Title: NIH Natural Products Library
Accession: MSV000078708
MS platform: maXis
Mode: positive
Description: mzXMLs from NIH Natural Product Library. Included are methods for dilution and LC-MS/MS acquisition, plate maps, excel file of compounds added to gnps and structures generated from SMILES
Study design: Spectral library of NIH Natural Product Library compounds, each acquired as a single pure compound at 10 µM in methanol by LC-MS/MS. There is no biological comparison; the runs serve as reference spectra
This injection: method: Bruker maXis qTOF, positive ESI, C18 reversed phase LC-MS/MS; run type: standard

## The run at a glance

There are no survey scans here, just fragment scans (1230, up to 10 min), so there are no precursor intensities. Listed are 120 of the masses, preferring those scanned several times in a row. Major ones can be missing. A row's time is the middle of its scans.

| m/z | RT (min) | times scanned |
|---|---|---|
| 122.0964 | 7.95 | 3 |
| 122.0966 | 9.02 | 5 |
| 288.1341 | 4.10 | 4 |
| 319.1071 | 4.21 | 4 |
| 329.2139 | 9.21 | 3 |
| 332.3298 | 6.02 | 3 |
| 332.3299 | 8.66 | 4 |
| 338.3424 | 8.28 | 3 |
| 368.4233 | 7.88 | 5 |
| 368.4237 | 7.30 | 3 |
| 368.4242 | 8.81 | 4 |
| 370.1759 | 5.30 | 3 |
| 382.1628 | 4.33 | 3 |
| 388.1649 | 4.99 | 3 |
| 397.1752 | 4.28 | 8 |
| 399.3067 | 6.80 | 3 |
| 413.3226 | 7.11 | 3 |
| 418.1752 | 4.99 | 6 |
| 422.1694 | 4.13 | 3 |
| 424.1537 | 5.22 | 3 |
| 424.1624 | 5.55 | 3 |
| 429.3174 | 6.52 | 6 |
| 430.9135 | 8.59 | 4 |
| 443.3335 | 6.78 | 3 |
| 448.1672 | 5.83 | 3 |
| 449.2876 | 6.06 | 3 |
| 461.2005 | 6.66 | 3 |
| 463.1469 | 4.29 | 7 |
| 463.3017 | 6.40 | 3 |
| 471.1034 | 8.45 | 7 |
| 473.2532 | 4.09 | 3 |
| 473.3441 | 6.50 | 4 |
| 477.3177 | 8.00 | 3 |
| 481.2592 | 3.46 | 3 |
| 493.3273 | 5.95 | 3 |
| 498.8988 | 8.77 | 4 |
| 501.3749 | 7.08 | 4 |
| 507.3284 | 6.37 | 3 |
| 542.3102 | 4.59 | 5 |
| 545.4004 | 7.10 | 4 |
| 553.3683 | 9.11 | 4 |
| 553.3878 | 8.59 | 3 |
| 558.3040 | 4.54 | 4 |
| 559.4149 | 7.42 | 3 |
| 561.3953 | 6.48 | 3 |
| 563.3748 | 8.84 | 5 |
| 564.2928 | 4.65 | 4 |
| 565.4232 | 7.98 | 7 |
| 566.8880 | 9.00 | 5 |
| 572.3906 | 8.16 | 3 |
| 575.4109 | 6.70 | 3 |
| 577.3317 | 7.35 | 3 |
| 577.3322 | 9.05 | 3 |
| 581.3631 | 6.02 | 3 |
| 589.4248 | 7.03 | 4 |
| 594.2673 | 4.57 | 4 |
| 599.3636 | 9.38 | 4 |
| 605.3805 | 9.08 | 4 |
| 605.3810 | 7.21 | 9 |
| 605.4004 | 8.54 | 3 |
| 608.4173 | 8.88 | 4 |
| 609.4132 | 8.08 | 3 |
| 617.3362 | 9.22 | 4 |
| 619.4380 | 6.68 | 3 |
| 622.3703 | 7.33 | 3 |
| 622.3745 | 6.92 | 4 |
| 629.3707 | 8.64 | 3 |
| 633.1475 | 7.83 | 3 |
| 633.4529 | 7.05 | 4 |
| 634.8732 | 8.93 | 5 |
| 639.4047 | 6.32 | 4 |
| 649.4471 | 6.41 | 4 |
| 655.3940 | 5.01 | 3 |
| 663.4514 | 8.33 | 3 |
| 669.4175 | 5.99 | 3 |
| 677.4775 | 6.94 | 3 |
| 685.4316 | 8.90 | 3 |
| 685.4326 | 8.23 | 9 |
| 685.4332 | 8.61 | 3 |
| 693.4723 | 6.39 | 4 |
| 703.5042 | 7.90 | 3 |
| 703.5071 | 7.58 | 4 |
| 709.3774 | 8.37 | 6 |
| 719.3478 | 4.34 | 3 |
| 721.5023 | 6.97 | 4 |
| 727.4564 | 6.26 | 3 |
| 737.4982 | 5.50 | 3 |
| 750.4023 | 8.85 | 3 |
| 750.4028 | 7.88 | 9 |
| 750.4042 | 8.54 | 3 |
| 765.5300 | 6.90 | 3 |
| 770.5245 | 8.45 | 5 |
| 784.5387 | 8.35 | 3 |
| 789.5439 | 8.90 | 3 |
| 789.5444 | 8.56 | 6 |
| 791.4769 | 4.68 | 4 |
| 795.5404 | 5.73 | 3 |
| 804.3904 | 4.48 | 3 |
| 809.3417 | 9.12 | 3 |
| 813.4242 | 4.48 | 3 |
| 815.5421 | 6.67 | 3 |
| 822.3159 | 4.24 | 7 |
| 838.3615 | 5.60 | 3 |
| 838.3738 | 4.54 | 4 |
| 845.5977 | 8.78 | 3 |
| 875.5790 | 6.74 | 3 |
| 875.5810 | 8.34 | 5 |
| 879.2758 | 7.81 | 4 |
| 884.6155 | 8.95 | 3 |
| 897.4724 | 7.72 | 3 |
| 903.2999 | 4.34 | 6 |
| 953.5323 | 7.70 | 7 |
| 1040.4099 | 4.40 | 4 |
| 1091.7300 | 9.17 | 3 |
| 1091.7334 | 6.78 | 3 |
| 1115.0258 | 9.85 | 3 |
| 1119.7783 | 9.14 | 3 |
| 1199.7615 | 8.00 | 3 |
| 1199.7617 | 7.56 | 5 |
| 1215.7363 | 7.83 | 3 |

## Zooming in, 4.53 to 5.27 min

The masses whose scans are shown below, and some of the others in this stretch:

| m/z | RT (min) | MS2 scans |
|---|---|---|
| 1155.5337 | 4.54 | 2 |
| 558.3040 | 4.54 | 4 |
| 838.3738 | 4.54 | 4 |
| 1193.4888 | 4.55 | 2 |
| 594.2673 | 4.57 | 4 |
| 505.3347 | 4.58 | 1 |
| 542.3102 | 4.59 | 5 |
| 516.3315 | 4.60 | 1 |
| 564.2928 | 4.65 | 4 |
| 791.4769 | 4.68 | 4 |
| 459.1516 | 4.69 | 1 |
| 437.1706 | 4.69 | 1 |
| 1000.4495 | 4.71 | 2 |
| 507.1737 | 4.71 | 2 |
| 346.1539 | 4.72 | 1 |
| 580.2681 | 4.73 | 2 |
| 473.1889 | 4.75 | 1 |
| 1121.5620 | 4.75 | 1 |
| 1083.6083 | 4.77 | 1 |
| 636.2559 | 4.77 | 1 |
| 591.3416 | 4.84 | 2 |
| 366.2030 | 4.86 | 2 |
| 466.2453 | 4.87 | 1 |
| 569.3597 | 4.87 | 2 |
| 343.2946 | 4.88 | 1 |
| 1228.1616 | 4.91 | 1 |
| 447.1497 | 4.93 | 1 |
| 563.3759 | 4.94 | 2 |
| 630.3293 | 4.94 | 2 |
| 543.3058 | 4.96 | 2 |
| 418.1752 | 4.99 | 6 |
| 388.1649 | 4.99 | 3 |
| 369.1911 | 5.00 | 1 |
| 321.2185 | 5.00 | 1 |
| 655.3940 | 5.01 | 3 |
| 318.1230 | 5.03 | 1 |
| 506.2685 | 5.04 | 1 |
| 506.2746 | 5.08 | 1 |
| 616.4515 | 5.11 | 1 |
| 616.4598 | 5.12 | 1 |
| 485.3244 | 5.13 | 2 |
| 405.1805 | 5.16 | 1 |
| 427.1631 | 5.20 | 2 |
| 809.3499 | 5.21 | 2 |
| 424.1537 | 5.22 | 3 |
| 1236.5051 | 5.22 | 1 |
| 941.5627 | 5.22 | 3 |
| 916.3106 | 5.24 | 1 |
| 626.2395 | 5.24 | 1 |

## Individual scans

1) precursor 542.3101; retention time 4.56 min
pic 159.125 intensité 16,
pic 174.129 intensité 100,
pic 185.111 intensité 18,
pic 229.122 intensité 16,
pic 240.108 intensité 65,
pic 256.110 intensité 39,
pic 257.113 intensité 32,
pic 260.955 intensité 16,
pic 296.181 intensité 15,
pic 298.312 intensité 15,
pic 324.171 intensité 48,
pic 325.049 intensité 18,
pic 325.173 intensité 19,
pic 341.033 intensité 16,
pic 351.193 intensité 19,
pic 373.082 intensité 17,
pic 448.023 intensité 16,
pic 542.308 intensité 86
Likely formula C32H39N5O3 ([M+H]+, ion C32H40N5O3+). Likely class: Carboxylic acids and derivatives. A better scan would help confirm this.
Peak formulas, by exact mass: 542.308 precursor; 351.193 C23H27O3+; 324.171 C19H22N3O2+; 240.108 C9H14N5O3+; 229.122 C15H17O2+; 174.129 C12H16N+; 159.125 C6H15N4O+

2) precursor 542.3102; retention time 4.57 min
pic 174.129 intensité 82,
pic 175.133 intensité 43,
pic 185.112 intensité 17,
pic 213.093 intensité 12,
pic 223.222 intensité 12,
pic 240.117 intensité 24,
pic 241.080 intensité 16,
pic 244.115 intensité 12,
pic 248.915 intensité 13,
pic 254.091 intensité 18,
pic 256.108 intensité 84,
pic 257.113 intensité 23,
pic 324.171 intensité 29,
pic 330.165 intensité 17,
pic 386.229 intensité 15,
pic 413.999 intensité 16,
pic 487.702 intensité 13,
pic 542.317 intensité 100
Likely CC(C)CC(C(=O)NC1CCN(Cc2ccccc2)CC1)N1C(=O)N2CCc3c([nH]c4ccccc34)C2(C)C1=O or a close isomer (C32H39N5O3, [M+H]+).
Peak formulas, by exact mass: 542.317 precursor; 324.171 C19H22N3O2+; 256.108 C14H14N3O2+; 254.091 C14H12N3O2+; 244.115 C18H14N+; 213.093 C14H13O2+; 175.133 C9H19O3+; 174.129 C12H16N+
Candidates for C32H39N5O3 [M+H]+, with the chance of each: CC(C)CC(C(=O)NC1CCN(Cc2ccccc2)CC1)N1C(=O)N2CCc3c([nH]c4ccccc34)C2(C)C1=O: 0.43; none of these: 0.57

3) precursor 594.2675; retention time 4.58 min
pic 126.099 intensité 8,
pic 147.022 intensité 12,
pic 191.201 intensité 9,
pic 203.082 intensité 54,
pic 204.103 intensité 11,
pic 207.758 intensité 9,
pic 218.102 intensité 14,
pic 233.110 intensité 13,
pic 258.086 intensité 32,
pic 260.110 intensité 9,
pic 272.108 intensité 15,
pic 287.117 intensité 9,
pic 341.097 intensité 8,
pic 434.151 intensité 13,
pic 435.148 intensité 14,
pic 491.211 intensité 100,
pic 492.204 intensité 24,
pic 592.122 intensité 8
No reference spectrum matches. Candidate ion formulas, none certain: C26H45NO12P+, score 0.13.

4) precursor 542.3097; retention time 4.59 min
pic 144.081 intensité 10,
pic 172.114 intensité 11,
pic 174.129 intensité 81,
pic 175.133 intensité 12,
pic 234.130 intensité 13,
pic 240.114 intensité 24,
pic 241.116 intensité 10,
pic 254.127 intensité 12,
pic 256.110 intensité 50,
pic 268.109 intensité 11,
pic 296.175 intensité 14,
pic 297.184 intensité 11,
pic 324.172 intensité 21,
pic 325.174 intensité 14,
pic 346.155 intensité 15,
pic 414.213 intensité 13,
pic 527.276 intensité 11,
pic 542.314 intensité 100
Likely formula C32H39N5O3 ([M+H]+, ion C32H40N5O3+).
Peak formulas, by exact mass: 542.314 precursor; 346.155 C21H20N3O2+; 325.174 C23H21N2+; 297.184 C20H25O2+; 268.109 C15H14N3O2+; 240.114 C14H14N3O+; 234.130 C17H16N+; 174.129 C12H16N+; 172.114 C12H14N+; 144.081 C10H10N+

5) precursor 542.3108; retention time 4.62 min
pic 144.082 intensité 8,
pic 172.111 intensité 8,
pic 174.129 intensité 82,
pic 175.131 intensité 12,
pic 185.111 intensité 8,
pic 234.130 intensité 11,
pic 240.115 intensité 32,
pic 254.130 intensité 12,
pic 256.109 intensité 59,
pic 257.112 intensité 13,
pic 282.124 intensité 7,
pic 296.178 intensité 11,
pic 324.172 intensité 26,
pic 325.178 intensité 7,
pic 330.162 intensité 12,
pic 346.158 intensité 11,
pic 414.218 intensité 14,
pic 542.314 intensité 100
Likely formula C32H39N5O3 ([M+H]+, ion C32H40N5O3+).
Peak formulas, by exact mass: 542.314 precursor; 346.158 C21H20N3O2+; 330.162 C21H20N3O+; 296.178 C18H22N3O+; 282.124 C16H16N3O2+; 256.109 C14H14N3O2+; 254.130 C15H16N3O+; 240.115 C14H14N3O+; 234.130 C17H16N+; 174.129 C12H16N+; 172.111 C12H14N+; 144.082 C10H10N+

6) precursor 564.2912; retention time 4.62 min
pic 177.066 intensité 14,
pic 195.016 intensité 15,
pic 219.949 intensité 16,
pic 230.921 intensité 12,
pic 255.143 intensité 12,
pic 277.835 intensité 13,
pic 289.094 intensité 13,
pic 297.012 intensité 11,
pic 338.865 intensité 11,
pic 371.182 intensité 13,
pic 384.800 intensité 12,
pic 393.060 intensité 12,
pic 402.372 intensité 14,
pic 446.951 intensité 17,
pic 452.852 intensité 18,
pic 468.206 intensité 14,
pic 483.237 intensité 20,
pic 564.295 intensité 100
Elutes with scan 2, and the two masses fit one molecule, C32H39N5O3, as [M+H]+ there and [M+Na]+ here. The ion is then C32H39N5NaO3+.

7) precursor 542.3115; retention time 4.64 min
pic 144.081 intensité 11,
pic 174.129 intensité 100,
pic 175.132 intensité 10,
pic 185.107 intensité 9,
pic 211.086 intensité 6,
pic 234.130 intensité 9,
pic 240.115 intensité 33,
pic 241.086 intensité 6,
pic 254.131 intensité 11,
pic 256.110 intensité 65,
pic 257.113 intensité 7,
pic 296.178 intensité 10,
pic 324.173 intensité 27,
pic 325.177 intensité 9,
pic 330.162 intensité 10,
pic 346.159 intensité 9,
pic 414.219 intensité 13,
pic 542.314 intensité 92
Likely formula C32H39N5O3 ([M+H]+, ion C32H40N5O3+). Likely class: Carboxylic acids and derivatives.
Peak formulas, by exact mass: 542.314 precursor; 346.159 C21H20N3O2+; 330.162 C21H20N3O+; 296.178 C18H22N3O+; 254.131 C15H16N3O+; 241.086 C15H13O3+; 240.115 C14H14N3O+; 234.130 C17H16N+; 211.086 C13H11N2O+; 185.107 C12H13N2+; 174.129 C12H16N+; 144.081 C10H10N+

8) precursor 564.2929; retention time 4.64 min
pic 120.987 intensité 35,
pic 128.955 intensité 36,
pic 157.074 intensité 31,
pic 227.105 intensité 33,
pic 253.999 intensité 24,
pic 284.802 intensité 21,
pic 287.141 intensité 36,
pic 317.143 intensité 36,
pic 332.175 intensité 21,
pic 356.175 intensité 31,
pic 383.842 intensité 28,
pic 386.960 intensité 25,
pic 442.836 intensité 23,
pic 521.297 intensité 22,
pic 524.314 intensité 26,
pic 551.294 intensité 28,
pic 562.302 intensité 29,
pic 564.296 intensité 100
Comes out with scan 2, and together they fit one molecule, C32H39N5O3, as [M+H]+ there and [M+Na]+ here. That would make the ion C32H39N5NaO3+.

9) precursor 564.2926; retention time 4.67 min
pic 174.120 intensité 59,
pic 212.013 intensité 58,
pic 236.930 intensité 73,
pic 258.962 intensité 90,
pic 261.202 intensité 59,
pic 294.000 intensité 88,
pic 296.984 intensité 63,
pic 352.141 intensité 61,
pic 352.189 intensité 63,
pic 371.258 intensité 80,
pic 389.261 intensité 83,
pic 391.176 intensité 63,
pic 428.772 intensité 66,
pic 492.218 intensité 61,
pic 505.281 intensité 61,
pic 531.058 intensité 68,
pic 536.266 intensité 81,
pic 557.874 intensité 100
Comes out with scan 2, and together they fit one molecule, C32H39N5O3, as [M+H]+ there and [M+Na]+ here. That would make the ion C32H39N5NaO3+.

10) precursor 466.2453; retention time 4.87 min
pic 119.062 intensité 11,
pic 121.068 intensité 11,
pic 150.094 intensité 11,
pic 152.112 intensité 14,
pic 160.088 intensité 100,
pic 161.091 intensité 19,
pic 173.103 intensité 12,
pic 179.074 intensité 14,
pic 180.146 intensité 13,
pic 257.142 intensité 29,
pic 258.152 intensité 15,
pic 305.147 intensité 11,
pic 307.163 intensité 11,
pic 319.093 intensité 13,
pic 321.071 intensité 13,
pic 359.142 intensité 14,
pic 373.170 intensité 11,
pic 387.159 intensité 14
Tentative composition C25H32N5O4+.
Peak formulas, by exact mass: 373.170 C22H21N4O2+; 359.142 C22H19N2O3+; 307.163 C16H23N2O4+; 305.147 C16H21N2O4+; 258.152 C16H20NO2+; 257.142 C14H17N4O+; 180.146 C5H18N5O2+; 173.103 C6H13N4O2+; 160.088 C9H10N3+; 150.094 C9H12NO+; 119.062 C7H7N2+
Candidates for C25H31N5O4 [M+H]+, with the chance of each: COc1ccc(CCNC(=O)C(NC(=O)N2CCn3c2nc2ccccc23)C(C)C)cc1OC: 0.32; COc1cccc(C(O)C(NC(C)=O)C(=O)NC2CCN(c3nc(C)cc(C)c3C#N)CC2)c1 (in silico): 0.03; none of these: 0.65

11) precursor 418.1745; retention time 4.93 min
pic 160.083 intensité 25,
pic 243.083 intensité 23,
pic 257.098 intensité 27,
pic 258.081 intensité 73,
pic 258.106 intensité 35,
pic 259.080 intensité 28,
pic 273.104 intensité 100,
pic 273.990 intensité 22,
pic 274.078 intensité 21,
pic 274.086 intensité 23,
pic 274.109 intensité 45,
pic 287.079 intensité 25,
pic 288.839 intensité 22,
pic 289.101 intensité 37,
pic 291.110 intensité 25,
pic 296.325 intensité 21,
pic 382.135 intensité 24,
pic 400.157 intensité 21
Tentative composition C24H24N3O4+.
Peak formulas, by exact mass: 287.079 C18H11N2O2+; 273.104 C18H13N2O+; 258.106 C17H12N3+; 257.098 C19H13O+; 243.083 C18H11O+

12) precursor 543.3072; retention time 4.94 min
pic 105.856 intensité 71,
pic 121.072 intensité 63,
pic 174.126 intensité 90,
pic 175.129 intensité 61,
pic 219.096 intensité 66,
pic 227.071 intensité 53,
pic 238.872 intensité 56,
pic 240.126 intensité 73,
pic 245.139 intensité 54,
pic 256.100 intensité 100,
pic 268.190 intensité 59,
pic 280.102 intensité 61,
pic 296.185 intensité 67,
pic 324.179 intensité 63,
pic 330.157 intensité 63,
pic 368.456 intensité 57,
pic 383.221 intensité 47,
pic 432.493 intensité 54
Tentative composition C30H48KO6+. Another ion of the same compound would help confirm this. Some main peaks are unassigned, so the spectrum may be mixed.

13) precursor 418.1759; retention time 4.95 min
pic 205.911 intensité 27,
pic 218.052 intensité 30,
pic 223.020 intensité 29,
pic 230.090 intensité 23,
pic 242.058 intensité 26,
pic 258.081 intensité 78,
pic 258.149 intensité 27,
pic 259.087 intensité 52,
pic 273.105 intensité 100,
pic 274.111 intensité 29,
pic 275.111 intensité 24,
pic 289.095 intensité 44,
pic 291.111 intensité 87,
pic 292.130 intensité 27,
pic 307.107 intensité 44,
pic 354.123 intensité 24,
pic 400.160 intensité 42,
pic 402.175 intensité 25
Likely formula C24H23N3O4 ([M+H]+, ion C24H24N3O4+).
Peak formulas, by exact mass: 354.123 C22H16N3O2+; 307.107 C18H15N2O3+; 292.130 C14H18N3O4+; 291.111 C18H15N2O2+; 289.095 C18H13N2O2+; 273.105 C18H13N2O+; 259.087 C17H11N2O+; 258.149 C16H20NO2+; 242.058 C12H8N3O3+
Candidates for C24H23N3O4 [M+H]+, with the chance of each: COc1cc(-c2nc(C(=O)NCC3CCCO3)cc3c2[nH]c2ccccc23)ccc1O: 0.37; CCOc1ccccc1-c1nc(C(=O)NC(C)C(=O)OC)cc2c1[nH]c1ccccc12: 0.04; none of these: 0.59

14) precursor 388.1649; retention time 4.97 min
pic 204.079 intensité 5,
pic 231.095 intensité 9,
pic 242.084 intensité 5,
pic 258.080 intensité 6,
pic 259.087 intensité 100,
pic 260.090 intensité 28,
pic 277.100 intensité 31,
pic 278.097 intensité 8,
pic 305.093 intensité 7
Likely formula C23H21N3O3 ([M+H]+, ion C23H22N3O3+). A better scan would help confirm this.
Peak formulas, by exact mass: 305.093 C18H13N2O3+ (loss of C5H9N); 278.097 C21H12N+; 259.087 C17H11N2O+; 242.084 C14H12NO3+

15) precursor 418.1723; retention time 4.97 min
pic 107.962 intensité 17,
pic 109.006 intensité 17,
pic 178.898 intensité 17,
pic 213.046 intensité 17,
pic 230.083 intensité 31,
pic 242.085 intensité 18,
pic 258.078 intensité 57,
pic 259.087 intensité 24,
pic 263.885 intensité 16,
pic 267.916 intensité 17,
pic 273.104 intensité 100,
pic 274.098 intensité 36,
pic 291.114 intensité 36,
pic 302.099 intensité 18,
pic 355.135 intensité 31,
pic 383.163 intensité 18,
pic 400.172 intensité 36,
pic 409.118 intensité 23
Likely formula C24H23N3O4 ([M+H]+, ion C24H24N3O4+). A better scan would help confirm this.
Peak formulas, by exact mass: 302.099 C23H12N+; 274.098 C17H12N3O+; 273.104 C18H13N2O+; 259.087 C17H11N2O+; 258.078 C14H12NO4+; 230.083 C13H12NO3+

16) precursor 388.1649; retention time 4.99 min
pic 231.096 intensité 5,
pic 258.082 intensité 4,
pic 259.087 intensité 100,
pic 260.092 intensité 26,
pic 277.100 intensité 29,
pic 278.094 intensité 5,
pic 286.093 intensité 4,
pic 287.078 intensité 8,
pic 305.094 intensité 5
Likely formula C23H21N3O3 ([M+H]+, ion C23H22N3O3+). A better scan would help confirm this.
Peak formulas, by exact mass: 259.087 C17H11N2O+

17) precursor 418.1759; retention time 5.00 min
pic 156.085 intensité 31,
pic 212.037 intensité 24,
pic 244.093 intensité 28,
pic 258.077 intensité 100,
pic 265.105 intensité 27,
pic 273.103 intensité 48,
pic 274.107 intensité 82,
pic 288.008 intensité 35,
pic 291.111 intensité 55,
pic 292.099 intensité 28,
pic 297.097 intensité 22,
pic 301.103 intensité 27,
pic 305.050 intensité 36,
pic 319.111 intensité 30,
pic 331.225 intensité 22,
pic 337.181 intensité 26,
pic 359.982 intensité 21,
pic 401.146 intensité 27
Likely formula C24H23N3O4 ([M+H]+, ion C24H24N3O4+).
Peak formulas, by exact mass: 401.146 C24H21N2O4+ (loss of NH3); 319.111 C19H15N2O3+ (loss of C5H9NO); 292.099 C18H14NO3+; 291.111 C18H15N2O2+; 274.107 C15H16NO4+; 273.103 C18H13N2O+; 258.077 C14H12NO4+

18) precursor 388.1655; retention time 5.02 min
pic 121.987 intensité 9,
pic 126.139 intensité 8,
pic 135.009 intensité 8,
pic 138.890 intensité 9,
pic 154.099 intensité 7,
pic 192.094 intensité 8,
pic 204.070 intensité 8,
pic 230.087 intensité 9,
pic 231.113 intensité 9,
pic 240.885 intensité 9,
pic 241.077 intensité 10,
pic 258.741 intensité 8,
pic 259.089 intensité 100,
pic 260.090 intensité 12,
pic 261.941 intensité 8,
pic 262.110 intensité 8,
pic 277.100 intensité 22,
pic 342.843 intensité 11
Likely formula C23H21N3O3 ([M+H]+, ion C23H22N3O3+).
Peak formulas, by exact mass: 259.089 C17H11N2O+; 241.077 C17H9N2+; 231.113 C13H15N2O2+

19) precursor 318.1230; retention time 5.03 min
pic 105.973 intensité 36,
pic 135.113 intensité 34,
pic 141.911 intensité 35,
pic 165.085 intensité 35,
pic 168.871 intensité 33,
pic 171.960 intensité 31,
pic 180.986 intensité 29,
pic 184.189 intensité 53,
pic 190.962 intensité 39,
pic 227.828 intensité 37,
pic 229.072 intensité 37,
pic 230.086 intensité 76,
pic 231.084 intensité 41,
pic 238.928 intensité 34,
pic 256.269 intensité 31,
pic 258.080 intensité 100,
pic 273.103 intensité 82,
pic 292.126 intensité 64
Tentative composition C19H16N3O2+. Some main peaks are unassigned, so the spectrum may be mixed.

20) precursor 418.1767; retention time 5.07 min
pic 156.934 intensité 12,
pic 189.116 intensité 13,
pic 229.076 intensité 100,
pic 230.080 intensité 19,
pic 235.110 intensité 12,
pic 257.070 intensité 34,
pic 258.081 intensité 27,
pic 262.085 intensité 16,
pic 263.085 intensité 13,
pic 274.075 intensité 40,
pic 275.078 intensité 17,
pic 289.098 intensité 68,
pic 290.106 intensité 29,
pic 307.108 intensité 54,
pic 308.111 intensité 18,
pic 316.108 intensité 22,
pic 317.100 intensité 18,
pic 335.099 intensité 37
Likely formula C24H23N3O4 ([M+H]+, ion C24H24N3O4+). Likely class: Harmala alkaloids.
Peak formulas, by exact mass: 316.108 C19H14N3O2+; 307.108 C18H15N2O3+; 289.098 C18H13N2O2+; 257.070 C17H9N2O+; 229.076 C16H9N2+
Candidates for C24H23N3O4 [M+H]+, with the chance of each: COc1cc(-c2nc(C(=O)NCC3CCCO3)cc3c2[nH]c2ccccc23)ccc1O: 0.38; none of these: 0.62

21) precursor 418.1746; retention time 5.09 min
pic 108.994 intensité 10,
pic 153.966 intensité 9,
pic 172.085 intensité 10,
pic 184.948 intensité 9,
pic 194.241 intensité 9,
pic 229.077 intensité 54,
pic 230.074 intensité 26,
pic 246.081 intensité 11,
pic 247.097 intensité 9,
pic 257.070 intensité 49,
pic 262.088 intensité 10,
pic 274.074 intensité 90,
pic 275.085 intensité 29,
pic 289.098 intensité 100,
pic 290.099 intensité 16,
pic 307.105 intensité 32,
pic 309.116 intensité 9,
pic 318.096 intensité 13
Likely COc1cc(-c2nc(C(=O)NCC3CCCO3)cc3c2[nH]c2ccccc23)ccc1O (C24H23N3O4, [M+H]+).
Peak formulas, by exact mass: 290.099 C22H12N+; 289.098 C18H13N2O2+ from *c1cc2c([nH]c3ccccc32)c(-c2ccc(O)c(OC)c2)n1; 262.088 C17H12NO2+; 257.070 C17H9N2O+; 247.097 C14H15O4+; 230.074 C15H8N3+; 229.077 C16H9N2+
Candidates for C24H23N3O4 [M+H]+, with the chance of each: COc1cc(-c2nc(C(=O)NCC3CCCO3)cc3c2[nH]c2ccccc23)ccc1O: 0.71; none of these: 0.29

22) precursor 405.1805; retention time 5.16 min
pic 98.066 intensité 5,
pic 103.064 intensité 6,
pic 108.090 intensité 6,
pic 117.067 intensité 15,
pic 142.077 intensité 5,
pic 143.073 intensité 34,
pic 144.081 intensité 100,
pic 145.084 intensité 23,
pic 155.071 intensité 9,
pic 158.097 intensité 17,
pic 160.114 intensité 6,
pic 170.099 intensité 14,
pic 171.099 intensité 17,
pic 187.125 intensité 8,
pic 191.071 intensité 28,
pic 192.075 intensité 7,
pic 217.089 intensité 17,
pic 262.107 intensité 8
C24H24N2O4, [M+H]+: Cc1cc(OC(C)C(=O)NCCc2c[nH]c3ccccc23)c2c(C)cc(=O)oc2c1 or an isomer (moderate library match). Class: Phenylpropanoids and polyketides > Coumarins and derivatives.
Peak formulas, by exact mass: 191.071 C11H11O3+; 187.125 C12H15N2+; 170.099 C12H12N+; 160.114 C11H14N+; 158.097 C11H12N+; 155.071 C8H11O3+; 144.081 C10H10N+; 117.067 C4H9N2O2+

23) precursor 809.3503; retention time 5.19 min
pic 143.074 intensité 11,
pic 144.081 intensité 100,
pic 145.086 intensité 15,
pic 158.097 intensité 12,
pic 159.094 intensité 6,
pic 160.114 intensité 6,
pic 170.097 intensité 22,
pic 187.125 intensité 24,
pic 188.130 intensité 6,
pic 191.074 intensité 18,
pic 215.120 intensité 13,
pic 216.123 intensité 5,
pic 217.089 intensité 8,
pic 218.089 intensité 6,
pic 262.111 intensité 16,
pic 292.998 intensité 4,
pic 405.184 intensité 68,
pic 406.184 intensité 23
Comes out with scan 22, and the two masses fit one molecule, C24H24N2O4, as [M+H]+ there and [2M+H]+ here. [2M+H]+ of C24H24N2O4; a weak lead is Cc1cc(OC(C)C(=O)NCCc2c[nH]c3ccccc23)c2c(C)cc(=O)oc2c1 or something close to it. Likely class: Coumarins and derivatives. Another ion of the same compound would help confirm this.
Peak formulas, by exact mass: 215.120 C13H15N2O+; 187.125 C12H15N2+; 170.097 C12H12N+; 160.114 C11H14N+; 159.094 C10H11N2+; 158.097 C11H12N+; 144.081 C10H10N+

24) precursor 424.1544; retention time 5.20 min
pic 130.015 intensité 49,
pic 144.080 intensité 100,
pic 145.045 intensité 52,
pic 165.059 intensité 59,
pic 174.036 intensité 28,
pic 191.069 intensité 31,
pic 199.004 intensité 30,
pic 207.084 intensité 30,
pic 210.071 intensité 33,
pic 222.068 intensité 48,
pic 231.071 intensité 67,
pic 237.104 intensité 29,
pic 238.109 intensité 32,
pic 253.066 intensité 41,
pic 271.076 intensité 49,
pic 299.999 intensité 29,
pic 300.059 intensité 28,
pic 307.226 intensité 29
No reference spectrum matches. Candidate ion formulas, none certain: C24H23FNO5+, score 0.10.

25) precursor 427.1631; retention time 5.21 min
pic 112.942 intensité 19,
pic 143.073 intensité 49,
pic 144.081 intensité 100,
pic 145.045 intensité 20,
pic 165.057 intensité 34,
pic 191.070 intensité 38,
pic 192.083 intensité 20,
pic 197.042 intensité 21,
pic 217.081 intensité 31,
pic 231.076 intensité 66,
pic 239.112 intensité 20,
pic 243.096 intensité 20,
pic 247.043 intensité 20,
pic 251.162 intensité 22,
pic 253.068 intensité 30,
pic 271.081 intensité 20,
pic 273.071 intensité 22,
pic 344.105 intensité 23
Appears at about the same time as scan 22, and the two masses fit one molecule, C24H24N2O4, as [M+H]+ there and [M+Na]+ here. Likely Cc1cc(OC(C)C(=O)NCCc2c[nH]c3ccccc23)c2c(C)cc(=O)oc2c1 or a close isomer (C24H24N2O4, [M+Na]+). Likely class: Coumarins and derivatives. Another ion of the same compound would help confirm this.
Peak formulas, by exact mass: 192.083 C14H10N+; 144.081 C10H10N+

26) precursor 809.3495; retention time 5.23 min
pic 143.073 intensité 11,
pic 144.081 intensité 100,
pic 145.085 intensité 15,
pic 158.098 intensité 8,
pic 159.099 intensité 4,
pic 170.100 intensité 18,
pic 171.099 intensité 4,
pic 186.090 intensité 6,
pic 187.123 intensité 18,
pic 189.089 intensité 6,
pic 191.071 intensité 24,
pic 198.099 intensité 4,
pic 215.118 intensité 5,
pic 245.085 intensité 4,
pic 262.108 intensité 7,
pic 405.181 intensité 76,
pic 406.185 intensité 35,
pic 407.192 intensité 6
Elutes with scan 25, and the two masses fit one molecule, C24H24N2O4, as [M+Na]+ there and [2M+H]+ here. [2M+H]+ of C24H24N2O4; a weak lead is Cc1cc(OC(C)C(=O)NCCc2c[nH]c3ccccc23)c2c(C)cc(=O)oc2c1 or something close to it. Another ion of the same compound would help confirm this.
Peak formulas, by exact mass: 262.108 C14H16NO4+; 245.085 C15H9N4+; 215.118 C13H15N2O+; 198.099 C6H16NO6+; 191.071 C11H11O3+; 189.089 C7H13N2O4+; 187.123 C12H15N2+; 158.098 C11H12N+; 144.081 C10H10N+

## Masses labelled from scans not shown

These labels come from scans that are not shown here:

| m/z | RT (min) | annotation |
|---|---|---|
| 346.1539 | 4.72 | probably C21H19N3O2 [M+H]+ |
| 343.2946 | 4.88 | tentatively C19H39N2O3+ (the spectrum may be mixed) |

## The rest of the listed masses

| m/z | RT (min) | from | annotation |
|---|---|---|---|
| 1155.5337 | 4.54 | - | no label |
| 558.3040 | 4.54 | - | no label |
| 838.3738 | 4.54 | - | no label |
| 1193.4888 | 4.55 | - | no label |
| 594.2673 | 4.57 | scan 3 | no label |
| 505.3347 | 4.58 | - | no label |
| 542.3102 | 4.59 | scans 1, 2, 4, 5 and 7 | likely CC(C)CC(C(=O)NC1CCN(Cc2ccccc2)CC1)N1C(=O)N2CCc3c([nH]c4ccccc34)C2(C)C1=O or an isomer, C32H39N5O3 [M+H]+ |
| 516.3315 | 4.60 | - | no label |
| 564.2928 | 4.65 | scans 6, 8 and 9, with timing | probably [M+Na]+ of the molecule that gives 542.3102 (C32H39N5O3) |
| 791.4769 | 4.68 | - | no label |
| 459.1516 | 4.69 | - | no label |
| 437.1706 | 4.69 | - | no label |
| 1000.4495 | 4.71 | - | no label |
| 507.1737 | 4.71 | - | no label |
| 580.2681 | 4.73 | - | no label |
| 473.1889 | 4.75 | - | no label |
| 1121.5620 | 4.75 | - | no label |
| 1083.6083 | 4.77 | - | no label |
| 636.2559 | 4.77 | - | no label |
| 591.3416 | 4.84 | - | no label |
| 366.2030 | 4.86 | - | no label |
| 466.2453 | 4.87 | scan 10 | tentatively C25H32N5O4+ |
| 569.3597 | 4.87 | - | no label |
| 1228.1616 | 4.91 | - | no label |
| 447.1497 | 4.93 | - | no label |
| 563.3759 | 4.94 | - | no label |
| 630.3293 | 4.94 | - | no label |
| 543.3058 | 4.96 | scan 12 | tentatively C30H48KO6+ (the spectrum may be mixed) |
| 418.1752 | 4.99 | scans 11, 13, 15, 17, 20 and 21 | likely COc1cc(-c2nc(C(=O)NCC3CCCO3)cc3c2[nH]c2ccccc23)ccc1O, C24H23N3O4 [M+H]+ |
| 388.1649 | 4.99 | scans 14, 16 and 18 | probably C23H21N3O3 [M+H]+ |
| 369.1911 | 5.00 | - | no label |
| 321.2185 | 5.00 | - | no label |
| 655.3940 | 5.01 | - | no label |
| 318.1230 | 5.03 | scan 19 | tentatively C19H16N3O2+ (the spectrum may be mixed) |
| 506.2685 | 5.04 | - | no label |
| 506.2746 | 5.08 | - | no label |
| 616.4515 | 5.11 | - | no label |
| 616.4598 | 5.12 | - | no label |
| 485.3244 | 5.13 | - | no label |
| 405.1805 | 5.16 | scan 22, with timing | probably [M+H]+ of the molecule that gives 427.1631 (C24H24N2O4) |
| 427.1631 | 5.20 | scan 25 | likely Cc1cc(OC(C)C(=O)NCCc2c[nH]c3ccccc23)c2c(C)cc(=O)oc2c1 or an isomer, C24H24N2O4 [M+Na]+ |
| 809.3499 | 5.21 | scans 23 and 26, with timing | probably [2M+H]+ of the molecule that gives 427.1631 (C24H24N2O4) |
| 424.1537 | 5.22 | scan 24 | no label |
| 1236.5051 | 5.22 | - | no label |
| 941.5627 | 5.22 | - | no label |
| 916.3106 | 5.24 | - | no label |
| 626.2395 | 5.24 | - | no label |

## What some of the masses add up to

- At 4.59 min, 2 masses probably come from one molecule, likely CC(C)CC(C(=O)NC1CCN(Cc2ccccc2)CC1)N1C(=O)N2CCc3c([nH]c4ccccc34)C2(C)C1=O or an isomer (C32H39N5O3): 542.3102 [M+H]+ and 564.2928 [M+Na]+.
- At 5.20 min, 3 masses probably come from one molecule, likely Cc1cc(OC(C)C(=O)NCCc2c[nH]c3ccccc23)c2c(C)cc(=O)oc2c1 or an isomer (C24H24N2O4): 427.1631 [M+Na]+, 405.1805 [M+H]+ and 809.3499 [2M+H]+.